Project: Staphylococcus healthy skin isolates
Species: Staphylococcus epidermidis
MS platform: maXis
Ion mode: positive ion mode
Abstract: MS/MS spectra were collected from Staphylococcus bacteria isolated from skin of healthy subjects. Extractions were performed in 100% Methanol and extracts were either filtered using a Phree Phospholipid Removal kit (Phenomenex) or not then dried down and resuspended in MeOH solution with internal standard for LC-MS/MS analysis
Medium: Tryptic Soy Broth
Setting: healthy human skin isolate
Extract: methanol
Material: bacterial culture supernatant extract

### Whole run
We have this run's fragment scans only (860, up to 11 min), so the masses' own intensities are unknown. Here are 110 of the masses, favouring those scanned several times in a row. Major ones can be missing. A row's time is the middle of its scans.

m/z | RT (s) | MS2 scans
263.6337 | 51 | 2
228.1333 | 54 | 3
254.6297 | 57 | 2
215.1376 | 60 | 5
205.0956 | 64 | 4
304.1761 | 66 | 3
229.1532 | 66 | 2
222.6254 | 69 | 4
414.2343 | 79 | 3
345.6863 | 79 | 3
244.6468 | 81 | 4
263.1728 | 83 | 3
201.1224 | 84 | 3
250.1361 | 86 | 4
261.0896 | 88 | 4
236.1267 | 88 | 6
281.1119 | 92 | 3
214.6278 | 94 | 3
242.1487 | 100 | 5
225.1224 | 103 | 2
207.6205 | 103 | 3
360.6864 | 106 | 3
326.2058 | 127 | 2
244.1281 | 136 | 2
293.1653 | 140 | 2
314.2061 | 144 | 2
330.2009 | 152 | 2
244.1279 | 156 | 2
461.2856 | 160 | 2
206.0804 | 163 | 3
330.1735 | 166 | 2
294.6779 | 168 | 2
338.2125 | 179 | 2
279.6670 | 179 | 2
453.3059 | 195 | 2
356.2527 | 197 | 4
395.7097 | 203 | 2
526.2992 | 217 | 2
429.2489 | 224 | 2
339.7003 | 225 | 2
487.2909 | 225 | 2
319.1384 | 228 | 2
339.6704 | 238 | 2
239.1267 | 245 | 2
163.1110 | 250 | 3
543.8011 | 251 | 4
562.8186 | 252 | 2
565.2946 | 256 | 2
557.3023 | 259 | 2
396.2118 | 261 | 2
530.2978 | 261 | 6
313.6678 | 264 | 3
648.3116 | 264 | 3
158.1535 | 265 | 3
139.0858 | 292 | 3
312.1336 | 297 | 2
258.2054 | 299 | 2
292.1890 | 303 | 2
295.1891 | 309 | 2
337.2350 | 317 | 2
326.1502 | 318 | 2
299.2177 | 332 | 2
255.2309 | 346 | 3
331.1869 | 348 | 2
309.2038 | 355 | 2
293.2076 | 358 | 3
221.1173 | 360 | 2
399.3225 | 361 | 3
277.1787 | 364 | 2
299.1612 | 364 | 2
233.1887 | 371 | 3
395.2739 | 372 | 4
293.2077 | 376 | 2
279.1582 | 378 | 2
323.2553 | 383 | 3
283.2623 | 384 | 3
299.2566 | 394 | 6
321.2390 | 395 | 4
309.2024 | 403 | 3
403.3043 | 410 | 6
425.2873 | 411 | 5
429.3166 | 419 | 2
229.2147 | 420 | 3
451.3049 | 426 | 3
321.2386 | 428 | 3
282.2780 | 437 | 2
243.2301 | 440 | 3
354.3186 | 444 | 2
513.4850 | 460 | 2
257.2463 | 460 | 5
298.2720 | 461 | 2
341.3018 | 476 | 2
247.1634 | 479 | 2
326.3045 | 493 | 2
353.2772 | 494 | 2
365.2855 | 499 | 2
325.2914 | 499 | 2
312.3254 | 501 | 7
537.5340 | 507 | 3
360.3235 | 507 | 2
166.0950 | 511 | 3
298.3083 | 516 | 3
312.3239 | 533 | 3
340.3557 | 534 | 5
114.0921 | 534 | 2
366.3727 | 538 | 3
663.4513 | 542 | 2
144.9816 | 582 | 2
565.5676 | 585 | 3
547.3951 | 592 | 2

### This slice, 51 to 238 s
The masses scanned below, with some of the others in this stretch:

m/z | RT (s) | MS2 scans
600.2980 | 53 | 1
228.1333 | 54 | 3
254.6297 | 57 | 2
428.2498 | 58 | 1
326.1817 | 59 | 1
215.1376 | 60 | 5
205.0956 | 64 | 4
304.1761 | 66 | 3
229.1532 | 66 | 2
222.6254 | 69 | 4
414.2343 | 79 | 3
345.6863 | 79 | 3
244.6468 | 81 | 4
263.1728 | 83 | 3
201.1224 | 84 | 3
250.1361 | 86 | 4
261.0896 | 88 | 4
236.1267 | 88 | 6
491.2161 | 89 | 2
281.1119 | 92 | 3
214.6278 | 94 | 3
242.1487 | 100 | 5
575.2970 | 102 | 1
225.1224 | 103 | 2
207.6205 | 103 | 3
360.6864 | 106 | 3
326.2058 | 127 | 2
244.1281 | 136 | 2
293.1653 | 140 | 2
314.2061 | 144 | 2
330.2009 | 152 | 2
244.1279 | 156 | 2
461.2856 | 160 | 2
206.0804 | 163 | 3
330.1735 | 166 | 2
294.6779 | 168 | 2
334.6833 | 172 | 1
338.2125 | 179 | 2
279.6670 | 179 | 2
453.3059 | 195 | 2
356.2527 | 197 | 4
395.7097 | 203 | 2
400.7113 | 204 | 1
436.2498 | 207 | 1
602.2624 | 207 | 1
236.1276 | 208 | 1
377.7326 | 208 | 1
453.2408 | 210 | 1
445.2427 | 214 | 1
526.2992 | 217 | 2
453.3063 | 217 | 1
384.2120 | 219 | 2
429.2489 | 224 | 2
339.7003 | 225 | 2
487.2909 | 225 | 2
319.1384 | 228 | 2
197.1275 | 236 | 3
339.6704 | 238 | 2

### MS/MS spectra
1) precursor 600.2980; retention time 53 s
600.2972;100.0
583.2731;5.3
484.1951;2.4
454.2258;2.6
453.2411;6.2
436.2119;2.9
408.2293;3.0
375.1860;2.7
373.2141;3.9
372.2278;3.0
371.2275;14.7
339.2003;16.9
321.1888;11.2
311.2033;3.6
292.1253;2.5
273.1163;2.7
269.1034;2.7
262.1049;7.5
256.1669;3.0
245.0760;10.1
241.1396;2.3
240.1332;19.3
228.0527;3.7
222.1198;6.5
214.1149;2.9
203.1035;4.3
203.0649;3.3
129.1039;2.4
Precursor loses NH3 to 583.2731. Low-mass fragments fit 129.1039 C6H13N2O+.

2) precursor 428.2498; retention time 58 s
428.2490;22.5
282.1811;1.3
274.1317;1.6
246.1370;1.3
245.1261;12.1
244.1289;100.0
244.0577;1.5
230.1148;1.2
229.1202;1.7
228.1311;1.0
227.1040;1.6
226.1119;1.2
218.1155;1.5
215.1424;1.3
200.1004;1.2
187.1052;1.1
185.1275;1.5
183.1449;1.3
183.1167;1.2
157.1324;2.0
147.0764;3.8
Likely formula C19H33N5O6 ([M+H]+, ion C19H34N5O6+). Confidence 0.89. Likely class: Polypeptides. This scan alone may not settle the call.
Assigned peaks:
  428.2490 precursor
  245.1261 C9H17N4O4+
  244.1289 C10H18N3O4+
Chance of each structure for C19H33N5O6 [M+H]+:
  CC(C)CC(NC(=O)C(C)N)C(=O)N1CCCC1C(=O)NC(CCC(N)=O)C(=O)O (in silico), p=0.11
  CCC(C)C(NC(=O)C(C)N)C(=O)N1CCCC1C(=O)NC(CCC(N)=O)C(=O)O (in silico), p=0.06
  none of these, p=0.83

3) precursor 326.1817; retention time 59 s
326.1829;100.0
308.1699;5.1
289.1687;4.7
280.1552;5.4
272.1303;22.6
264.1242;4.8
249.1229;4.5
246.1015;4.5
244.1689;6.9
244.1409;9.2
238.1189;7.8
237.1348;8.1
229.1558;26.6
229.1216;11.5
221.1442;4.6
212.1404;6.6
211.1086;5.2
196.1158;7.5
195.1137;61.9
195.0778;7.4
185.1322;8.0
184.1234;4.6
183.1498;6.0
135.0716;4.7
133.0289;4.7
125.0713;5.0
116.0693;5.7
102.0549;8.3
Low-mass fragments fit 116.0693 C5H10NO2+, 102.0549 C4H8NO2+.

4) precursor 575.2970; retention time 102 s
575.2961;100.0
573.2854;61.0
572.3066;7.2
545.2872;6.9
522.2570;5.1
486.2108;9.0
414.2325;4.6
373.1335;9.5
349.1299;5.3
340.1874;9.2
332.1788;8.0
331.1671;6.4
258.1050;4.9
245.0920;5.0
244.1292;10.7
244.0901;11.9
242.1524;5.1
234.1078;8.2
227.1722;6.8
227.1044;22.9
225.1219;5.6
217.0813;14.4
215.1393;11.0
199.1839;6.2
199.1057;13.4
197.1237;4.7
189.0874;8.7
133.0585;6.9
Precursor loses CH2O to 545.2872.

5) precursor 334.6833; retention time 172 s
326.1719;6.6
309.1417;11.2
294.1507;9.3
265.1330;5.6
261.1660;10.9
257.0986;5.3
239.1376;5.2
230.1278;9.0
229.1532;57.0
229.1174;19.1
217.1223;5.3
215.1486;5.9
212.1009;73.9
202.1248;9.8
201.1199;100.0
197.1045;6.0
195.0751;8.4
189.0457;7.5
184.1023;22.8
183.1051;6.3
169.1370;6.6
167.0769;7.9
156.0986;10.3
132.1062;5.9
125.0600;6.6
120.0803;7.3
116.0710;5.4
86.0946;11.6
Low-mass fragments fit 116.0710 C5H10NO2+, 86.0946 C5H12N+.

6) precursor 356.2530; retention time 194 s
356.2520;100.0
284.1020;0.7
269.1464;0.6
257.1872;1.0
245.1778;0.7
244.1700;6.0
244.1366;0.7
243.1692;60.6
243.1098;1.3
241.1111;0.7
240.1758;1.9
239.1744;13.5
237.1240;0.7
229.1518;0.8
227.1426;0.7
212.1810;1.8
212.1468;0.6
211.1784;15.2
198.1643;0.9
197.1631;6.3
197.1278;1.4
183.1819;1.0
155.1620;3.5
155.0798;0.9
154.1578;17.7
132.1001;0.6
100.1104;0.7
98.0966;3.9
Likely formula C18H33N3O4 ([M+H]+, ion C18H34N3O4+). Confidence 0.75. Likely class: Carboxylic acids and derivatives. This scan alone may not settle the call.
Assigned peaks:
  356.2520 precursor
  243.1692 C12H23N2O3+
  239.1744 C13H23N2O2+
  211.1784 C12H23N2O+
  197.1631 C11H21N2O+
  154.1578 C10H20N+
  98.0966 C6H12N+

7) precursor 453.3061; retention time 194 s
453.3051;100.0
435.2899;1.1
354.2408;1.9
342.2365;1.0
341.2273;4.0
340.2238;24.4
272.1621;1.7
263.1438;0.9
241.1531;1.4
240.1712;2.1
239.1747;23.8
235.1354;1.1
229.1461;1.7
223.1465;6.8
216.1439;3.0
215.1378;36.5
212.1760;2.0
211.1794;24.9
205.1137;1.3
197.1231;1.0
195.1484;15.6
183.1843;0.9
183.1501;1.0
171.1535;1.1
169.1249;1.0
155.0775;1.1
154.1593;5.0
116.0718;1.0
Likely formula C23H40N4O5 ([M+H]+, ion C23H41N4O5+). Confidence 0.74.
Assigned peaks:
  453.3051 precursor
  272.1621 C12H22N3O4+
  240.1712 C12H22N3O2+
  239.1747 C13H23N2O2+
  229.1461 C13H17N4+
  223.1465 C17H19+
  215.1378 C10H19N2O3+
  212.1760 C11H22N3O+
  211.1794 C12H23N2O+
  195.1484 C11H19N2O+
  154.1593 C10H20N+

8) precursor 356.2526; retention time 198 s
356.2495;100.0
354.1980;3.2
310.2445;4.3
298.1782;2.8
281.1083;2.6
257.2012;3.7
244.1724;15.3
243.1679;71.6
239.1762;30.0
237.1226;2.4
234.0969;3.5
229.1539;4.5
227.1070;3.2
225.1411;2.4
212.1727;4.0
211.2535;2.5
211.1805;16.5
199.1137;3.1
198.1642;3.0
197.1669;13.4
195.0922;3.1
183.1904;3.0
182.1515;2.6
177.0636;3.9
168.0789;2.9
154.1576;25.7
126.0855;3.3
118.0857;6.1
Likely formula C18H33N3O4 ([M+H]+, ion C18H34N3O4+). Confidence 0.71. Likely class: Carboxylic acids and derivatives. This scan alone may not settle the call.
Assigned peaks:
  257.2012 C17H25N2+
  243.1679 C12H23N2O3+
  239.1762 C13H23N2O2+
  229.1539 C11H21N2O3+
  211.1805 C12H23N2O+
  195.0922 C13H11N2+
  177.0636 C9H9N2O2+
  168.0789 C12H10N+
  154.1576 C10H20N+
  118.0857 C5H12NO2+

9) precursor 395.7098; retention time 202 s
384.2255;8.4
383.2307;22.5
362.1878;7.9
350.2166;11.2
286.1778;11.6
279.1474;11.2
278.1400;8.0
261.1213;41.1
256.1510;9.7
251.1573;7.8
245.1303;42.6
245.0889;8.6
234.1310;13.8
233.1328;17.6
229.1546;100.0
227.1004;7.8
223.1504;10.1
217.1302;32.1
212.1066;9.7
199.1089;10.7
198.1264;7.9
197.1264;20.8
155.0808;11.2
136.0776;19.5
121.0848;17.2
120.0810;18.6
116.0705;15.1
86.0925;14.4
Low-mass fragments fit 121.0848 C5H13O3+, 116.0705 C5H10NO2+.

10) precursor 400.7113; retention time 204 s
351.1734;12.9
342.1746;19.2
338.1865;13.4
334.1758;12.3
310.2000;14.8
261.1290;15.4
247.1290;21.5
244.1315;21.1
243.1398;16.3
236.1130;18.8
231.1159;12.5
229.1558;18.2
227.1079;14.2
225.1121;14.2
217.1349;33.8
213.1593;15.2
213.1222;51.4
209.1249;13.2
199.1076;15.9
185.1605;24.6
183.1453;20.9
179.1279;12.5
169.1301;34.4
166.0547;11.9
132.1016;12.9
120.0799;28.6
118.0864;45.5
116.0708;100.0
Low-mass fragments fit 118.0864 C5H12NO2+, 116.0708 C5H10NO2+.

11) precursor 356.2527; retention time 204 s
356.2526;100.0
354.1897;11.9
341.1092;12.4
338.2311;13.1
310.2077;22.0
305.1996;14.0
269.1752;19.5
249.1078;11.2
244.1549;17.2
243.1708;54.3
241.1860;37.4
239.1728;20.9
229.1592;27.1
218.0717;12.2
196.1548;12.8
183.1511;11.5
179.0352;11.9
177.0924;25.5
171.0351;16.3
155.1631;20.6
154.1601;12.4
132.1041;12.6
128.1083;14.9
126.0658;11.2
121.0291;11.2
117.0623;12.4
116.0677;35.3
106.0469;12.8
Tentative composition C18H34N3O4+. Confidence 0.85. Likely class: Carboxylic acids and derivatives. This scan alone may not settle the call.
Assigned peaks:
  356.2526 precursor
  269.1752 C15H25O4+ loss of C3H9N3
  244.1549 C12H22NO4+
  243.1708 C12H23N2O3+
  239.1728 C13H23N2O2+
  229.1592 C16H21O+
  183.1511 C10H19N2O+
  179.0352 C9H7O4+
  177.0924 C11H13O2+
  154.1601 C10H20N+
  128.1083 C7H14NO+
  126.0658 C5H8N3O+
  121.0291 C7H5O2+

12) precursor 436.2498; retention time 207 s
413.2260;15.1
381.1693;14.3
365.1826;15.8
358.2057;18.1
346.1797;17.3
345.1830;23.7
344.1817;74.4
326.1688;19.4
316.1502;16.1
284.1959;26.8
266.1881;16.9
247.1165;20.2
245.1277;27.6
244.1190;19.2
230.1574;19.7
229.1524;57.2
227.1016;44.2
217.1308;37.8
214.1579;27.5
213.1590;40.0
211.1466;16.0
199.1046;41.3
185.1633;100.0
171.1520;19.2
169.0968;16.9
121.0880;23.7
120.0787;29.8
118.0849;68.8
Precursor loses C6H6 to 358.2057. Low-mass fragments fit 118.0849 C5H12NO2+.

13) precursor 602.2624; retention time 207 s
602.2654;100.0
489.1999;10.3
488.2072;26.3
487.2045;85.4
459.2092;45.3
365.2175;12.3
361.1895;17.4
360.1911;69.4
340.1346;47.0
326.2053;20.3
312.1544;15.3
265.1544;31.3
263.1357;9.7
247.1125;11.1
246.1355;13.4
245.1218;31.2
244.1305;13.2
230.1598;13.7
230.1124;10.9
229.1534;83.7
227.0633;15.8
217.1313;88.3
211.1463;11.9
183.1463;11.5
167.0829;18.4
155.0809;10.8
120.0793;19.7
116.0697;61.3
Likely formula C29H39N5O7S ([M+H]+, ion C29H40N5O7S+). Confidence 0.89.
Assigned peaks:
  602.2654 precursor
  265.1544 C14H21N2O3+
  230.1598 C9H20N5O2+
  230.1124 C9H16N3O4+
  229.1534 C11H21N2O3+
  155.0809 C7H11N2O2+
  120.0793 C8H10N+
  116.0697 C5H10NO2+
Chance of each structure for C29H39N5O7S [M+H]+:
  CSCCC(NC(=O)C1CCC(=O)N1)C(=O)N1CCCC1C(=O)NC(Cc1ccccc1)C(=O)N1CCCC1C(=O)O (in silico), p=0.15
  none of these, p=0.85

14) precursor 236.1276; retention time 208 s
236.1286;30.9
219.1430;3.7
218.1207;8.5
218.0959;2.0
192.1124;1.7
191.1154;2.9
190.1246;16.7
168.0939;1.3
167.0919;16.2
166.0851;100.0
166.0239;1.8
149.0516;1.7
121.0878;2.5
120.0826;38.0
Tentatively Phe-C4:0, CCCC(=O)NC(Cc1ccccc1)C(=O)O (C13H17NO3, [M+H]+). Confidence 0.51. Likely class: Carboxylic acids and derivatives.
Assigned peaks:
  236.1286 precursor
  190.1246 C12H16NO+ loss of CH2O2
  166.0851 C9H12NO2+ loss of C4H6O
Chance of each structure for C13H17NO3 [M+H]+:
  Phe-C4:0, CCCC(=O)NC(Cc1ccccc1)C(=O)O, p=0.51
  2-(2-methylpropanoylamino)-3-phenylpropanoic acid, CC(C)C(=O)NC(Cc1ccccc1)C(=O)O, p=0.18
  none of these, p=0.31

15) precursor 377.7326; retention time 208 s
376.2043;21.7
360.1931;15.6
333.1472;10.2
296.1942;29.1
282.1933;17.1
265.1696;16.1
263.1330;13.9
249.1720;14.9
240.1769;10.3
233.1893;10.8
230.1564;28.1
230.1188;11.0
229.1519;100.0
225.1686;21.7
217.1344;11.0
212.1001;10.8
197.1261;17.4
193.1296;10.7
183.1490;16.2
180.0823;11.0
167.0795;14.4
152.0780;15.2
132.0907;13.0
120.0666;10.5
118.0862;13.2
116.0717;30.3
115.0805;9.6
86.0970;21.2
Low-mass fragments fit 118.0862 C5H12NO2+, 116.0717 C5H10NO2+, 86.0970 C5H12N+. Commonly read as 86.0970 (leucine or isoleucine immonium), though other structures fit.

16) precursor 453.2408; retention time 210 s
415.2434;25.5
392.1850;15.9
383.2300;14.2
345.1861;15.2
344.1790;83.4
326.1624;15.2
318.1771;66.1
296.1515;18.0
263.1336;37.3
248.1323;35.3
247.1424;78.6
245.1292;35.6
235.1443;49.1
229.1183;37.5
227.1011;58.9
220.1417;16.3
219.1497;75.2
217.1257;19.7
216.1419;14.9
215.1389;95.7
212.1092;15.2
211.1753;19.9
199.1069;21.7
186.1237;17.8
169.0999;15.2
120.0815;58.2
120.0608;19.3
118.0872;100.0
Low-mass fragments fit 118.0872 C5H12NO2+. Ranked ion formulas (unconfirmed): C23H37N2O5S+ 0.09.

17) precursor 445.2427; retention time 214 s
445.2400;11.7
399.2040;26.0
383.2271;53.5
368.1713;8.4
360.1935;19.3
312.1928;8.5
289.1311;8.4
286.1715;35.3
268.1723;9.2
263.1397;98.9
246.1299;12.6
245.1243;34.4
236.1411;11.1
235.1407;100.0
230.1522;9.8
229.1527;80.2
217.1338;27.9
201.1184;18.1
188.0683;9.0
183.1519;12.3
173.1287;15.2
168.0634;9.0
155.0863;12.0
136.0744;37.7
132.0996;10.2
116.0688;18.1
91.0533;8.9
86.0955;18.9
Precursor loses C2H6O to 399.2040. Low-mass fragments fit 116.0688 C5H10NO2+, 86.0955 C5H12N+. Commonly read as 86.0955 (leucine or isoleucine immonium), though other structures fit.

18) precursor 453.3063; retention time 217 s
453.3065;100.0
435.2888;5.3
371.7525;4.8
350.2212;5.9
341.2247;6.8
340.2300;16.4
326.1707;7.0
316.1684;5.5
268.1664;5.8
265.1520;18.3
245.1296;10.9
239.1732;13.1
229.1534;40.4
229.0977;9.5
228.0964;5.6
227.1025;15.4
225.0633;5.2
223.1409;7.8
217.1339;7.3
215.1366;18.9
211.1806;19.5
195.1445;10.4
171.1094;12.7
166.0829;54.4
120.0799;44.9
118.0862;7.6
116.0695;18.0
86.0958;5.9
Low-mass fragments fit 118.0862 C5H12NO2+, 116.0695 C5H10NO2+, 86.0958 C5H12N+.

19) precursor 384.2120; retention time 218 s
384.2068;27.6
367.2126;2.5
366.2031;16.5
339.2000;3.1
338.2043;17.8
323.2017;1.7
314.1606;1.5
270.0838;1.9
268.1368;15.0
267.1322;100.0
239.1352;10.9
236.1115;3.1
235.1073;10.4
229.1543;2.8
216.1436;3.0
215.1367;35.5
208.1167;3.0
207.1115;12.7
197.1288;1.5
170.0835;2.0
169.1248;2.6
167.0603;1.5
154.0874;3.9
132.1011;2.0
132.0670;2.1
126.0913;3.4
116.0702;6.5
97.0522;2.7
Likely formula C18H29N3O6 ([M+H]+, ion C18H30N3O6+). Confidence 0.94.
Assigned peaks:
  366.2031 C18H28N3O5+ loss of H2O
  338.2043 C17H28N3O4+ loss of CH2O2
  267.1322 C13H19N2O4+
  235.1073 C12H15N2O3+
  215.1367 C10H19N2O3+
  207.1115 C11H15N2O2+
  116.0702 C5H10NO2+

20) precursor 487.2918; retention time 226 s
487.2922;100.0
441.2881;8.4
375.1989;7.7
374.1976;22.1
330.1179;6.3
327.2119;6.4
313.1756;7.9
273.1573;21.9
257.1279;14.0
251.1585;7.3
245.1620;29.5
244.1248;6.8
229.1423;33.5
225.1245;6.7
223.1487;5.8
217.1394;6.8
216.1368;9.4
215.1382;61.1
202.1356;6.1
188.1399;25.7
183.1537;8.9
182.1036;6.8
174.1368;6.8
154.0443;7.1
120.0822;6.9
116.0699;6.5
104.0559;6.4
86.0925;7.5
Likely formula C26H38N4O5 ([M+H]+, ion C26H39N4O5+). This scan alone may not settle the call. Confidence 0.73.
Assigned peaks:
  487.2922 precursor
  441.2881 C25H37N4O3+ loss of CH2O2
  374.1976 C21H28NO5+
  257.1279 C15H17N2O2+
  251.1585 C10H23N2O5+
  223.1487 C17H19+
  216.1368 C14H18NO+
  215.1382 C10H19N2O3+
  188.1399 C8H18N3O2+
  182.1036 C6H16NO5+
  120.0822 C8H10N+
  116.0699 C5H10NO2+

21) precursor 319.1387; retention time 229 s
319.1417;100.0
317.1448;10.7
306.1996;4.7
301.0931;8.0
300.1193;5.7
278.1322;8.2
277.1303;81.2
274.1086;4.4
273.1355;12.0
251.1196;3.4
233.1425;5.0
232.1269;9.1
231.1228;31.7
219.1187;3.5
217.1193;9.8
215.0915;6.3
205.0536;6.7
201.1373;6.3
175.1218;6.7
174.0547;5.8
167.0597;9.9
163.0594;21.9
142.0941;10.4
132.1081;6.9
Precursor loses C2H2O to 277.1303, CH2O2 to 273.1355. Ranked ion formulas (unconfirmed): C15H19N4O4+ 0.29.

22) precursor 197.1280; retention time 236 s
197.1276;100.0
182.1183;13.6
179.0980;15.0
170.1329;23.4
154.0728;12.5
Tentative composition C10H17N2O2+. This scan alone may not settle the call.

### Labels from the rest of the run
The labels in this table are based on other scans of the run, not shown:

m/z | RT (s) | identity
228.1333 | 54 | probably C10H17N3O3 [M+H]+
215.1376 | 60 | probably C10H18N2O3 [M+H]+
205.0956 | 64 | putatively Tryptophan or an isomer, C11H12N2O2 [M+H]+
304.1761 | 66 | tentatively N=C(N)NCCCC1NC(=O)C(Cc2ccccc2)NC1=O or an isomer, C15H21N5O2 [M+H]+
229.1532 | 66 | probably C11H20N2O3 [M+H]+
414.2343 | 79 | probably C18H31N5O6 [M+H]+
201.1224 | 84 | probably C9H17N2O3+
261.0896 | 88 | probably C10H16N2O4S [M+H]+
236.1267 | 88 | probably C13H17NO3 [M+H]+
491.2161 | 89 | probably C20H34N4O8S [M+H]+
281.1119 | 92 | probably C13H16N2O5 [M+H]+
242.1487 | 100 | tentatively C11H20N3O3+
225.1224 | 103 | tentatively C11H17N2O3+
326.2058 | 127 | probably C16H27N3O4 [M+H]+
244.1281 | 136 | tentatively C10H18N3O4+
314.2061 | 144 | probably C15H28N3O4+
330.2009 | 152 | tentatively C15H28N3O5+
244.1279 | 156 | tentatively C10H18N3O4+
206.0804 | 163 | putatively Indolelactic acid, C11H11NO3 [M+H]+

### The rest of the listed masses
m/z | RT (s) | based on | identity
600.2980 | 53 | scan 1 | unknown
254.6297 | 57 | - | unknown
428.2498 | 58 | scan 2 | probably C19H33N5O6 [M+H]+
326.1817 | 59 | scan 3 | unknown
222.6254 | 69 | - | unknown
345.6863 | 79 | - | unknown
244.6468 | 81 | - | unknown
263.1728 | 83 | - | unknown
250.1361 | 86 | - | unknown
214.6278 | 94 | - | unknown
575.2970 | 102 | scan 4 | unknown
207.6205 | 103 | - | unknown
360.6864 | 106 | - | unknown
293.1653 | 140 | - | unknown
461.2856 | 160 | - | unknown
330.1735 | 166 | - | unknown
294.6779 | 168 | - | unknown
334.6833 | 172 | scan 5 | unknown
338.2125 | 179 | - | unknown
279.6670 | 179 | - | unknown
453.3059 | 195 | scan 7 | probably C23H40N4O5 [M+H]+
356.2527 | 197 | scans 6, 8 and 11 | probably C18H33N3O4 [M+H]+
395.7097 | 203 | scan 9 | unknown
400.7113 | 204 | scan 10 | unknown
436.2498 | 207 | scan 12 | unknown
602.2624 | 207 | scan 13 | probably C29H39N5O7S [M+H]+
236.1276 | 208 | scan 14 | tentatively Phe-C4:0, C13H17NO3 [M+H]+
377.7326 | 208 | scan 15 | unknown
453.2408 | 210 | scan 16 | unknown
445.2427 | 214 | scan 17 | unknown
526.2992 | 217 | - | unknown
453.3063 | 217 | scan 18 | unknown
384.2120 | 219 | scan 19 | probably C18H29N3O6 [M+H]+
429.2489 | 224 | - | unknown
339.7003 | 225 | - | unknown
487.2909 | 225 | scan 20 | probably C26H38N4O5 [M+H]+
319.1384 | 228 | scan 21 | unknown
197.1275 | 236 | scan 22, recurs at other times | tentatively C10H17N2O2+ (perhaps background, or a peak's tail)
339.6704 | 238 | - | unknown